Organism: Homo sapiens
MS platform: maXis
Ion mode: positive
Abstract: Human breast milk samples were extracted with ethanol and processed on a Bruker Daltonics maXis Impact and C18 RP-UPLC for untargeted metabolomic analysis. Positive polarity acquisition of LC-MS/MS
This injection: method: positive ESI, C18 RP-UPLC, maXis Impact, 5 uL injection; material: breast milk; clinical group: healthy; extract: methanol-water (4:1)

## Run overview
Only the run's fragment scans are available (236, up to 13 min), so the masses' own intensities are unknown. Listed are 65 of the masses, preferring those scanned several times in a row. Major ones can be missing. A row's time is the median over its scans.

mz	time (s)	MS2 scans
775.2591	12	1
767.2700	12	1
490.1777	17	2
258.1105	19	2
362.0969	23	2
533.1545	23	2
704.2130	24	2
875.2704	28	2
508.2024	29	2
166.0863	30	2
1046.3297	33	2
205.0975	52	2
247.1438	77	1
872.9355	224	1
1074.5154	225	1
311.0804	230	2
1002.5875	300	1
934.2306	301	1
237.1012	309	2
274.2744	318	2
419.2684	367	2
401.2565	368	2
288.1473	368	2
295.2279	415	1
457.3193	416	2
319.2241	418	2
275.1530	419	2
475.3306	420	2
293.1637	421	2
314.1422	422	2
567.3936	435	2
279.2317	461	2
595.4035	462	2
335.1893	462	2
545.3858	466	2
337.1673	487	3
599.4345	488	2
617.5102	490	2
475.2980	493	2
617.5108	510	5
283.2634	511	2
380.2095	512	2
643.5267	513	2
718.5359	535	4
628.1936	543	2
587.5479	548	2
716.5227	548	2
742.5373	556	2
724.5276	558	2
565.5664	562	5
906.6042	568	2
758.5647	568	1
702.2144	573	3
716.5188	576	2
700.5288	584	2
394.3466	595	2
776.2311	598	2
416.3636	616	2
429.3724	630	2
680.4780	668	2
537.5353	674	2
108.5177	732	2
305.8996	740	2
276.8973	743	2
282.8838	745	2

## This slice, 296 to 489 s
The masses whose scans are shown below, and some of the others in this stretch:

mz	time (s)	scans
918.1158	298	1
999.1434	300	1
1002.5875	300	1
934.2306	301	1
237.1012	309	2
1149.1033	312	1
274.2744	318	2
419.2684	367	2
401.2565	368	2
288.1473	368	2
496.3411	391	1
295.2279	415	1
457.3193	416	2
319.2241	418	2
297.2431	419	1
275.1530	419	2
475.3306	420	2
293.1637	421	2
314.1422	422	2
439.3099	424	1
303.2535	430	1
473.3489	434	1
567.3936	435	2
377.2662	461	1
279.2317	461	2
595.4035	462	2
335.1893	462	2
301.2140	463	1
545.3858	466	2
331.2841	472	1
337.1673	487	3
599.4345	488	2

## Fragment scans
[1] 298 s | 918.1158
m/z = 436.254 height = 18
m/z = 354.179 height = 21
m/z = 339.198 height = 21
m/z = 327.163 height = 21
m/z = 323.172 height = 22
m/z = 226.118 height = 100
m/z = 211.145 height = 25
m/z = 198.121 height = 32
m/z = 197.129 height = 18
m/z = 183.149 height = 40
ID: No confident formula. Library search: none.

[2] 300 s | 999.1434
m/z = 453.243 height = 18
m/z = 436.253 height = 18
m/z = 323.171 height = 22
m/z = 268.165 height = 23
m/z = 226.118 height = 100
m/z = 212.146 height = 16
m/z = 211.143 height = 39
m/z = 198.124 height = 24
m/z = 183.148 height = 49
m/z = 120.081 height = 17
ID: Fragments with one fitting formula: 120.081 C8H10N+. Often a marker: 120.081 (phenylalanine immonium); isomers are possible. No confident formula. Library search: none.

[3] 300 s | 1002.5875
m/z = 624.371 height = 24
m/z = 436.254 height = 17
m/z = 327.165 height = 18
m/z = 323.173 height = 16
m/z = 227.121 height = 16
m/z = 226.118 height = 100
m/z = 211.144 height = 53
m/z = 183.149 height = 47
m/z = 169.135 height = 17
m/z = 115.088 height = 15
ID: No confident formula. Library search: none.

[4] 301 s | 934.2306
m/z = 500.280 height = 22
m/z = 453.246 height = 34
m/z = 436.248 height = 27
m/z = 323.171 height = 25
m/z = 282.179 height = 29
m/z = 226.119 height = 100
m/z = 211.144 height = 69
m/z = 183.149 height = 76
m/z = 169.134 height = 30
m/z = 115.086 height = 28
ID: Fragments with one fitting formula: 169.134 C9H17N2O+, 115.086 C5H11N2O+. No confident formula. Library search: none.

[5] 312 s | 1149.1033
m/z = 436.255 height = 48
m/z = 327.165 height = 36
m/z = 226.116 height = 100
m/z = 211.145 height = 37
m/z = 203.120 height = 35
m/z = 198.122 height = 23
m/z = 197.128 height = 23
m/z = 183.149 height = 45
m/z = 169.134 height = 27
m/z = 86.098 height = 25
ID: Fragments with one fitting formula: 169.134 C9H17N2O+. No confident formula. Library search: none.

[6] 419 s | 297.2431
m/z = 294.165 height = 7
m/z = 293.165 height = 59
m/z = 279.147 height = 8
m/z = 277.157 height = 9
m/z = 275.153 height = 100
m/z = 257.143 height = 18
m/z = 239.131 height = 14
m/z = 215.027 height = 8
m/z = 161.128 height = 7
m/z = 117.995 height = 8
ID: Ion formula C18H33O3+; adduct and structure open. A better scan would help confirm this. Some main peaks are unassigned, so the spectrum may be mixed.

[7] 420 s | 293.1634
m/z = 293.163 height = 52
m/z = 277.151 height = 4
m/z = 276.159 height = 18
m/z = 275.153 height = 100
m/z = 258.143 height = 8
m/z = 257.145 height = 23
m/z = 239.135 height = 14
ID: Precursor loses H2O to 275.153. Formula candidates: C19H21N2O+ 0.56. If right, neutral C19H20N2O, [M+H]+. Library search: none.

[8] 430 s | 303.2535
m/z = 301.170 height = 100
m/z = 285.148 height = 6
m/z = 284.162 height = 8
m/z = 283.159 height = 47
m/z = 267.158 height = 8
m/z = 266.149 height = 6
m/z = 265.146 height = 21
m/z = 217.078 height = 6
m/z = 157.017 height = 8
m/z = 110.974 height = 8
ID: Ion formula C17H35O4+; adduct and structure open. A better scan would help confirm this. Some main peaks are unassigned, so the spectrum may be mixed.

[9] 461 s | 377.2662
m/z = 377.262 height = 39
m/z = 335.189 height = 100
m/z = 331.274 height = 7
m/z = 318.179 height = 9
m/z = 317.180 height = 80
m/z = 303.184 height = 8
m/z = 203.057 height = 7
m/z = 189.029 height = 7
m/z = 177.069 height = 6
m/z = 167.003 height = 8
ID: Ion formula C21H38NaO4+; adduct and structure open. This ion alone may not settle the call. Some main peaks are unassigned, so the spectrum may be mixed.

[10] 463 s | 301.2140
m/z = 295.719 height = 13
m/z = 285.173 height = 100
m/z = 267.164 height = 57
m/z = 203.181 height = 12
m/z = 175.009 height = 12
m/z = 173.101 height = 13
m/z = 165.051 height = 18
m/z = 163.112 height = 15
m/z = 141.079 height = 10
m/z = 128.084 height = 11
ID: Ion formula probably C18H30NaO2+. A better scan would help confirm this. Some main peaks are unassigned, so the spectrum may be mixed.

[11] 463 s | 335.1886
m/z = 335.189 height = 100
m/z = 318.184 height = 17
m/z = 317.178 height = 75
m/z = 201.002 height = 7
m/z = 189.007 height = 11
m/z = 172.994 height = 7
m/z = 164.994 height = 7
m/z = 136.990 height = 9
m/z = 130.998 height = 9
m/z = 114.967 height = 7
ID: Precursor loses H2O to 317.178. Formula candidates: C16H31O5S+ 0.24. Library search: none.

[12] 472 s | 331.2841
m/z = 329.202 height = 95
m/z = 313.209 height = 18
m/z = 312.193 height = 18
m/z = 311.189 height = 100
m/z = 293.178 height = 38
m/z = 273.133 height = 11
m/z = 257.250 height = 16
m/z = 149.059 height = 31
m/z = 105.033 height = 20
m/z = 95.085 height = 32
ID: Ion formula C19H39O4+; adduct and structure open. A better scan would help confirm this. Some main peaks are unassigned, so the spectrum may be mixed.

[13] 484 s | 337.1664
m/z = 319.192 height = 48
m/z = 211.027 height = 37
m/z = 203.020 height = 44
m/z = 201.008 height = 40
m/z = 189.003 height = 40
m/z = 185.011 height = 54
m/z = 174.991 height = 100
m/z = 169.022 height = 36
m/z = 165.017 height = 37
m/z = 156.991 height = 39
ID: Likely metal adduct ion. A better scan would help confirm this.

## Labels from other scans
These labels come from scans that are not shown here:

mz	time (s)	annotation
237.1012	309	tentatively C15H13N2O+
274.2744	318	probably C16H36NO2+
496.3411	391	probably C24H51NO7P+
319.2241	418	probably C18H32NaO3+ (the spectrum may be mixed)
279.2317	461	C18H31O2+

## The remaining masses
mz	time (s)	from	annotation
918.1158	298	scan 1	unlabelled
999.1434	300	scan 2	unlabelled
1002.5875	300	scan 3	unlabelled
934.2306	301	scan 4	unlabelled
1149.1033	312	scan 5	unlabelled
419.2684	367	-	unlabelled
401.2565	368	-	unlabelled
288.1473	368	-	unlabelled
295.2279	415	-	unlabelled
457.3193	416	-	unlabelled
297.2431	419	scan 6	probably C18H33O3+ (the spectrum may be mixed)
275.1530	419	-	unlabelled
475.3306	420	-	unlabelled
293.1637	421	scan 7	unlabelled
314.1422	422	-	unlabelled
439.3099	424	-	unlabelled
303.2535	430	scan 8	probably C17H35O4+ (the spectrum may be mixed)
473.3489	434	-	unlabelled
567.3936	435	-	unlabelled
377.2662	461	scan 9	probably C21H38NaO4+ (the spectrum may be mixed)
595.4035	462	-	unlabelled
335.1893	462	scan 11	unlabelled
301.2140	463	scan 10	tentatively C18H30NaO2+ (the spectrum may be mixed)
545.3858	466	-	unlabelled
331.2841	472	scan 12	probably C19H39O4+ (the spectrum may be mixed)
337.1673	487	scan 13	probably a metal adduct ion
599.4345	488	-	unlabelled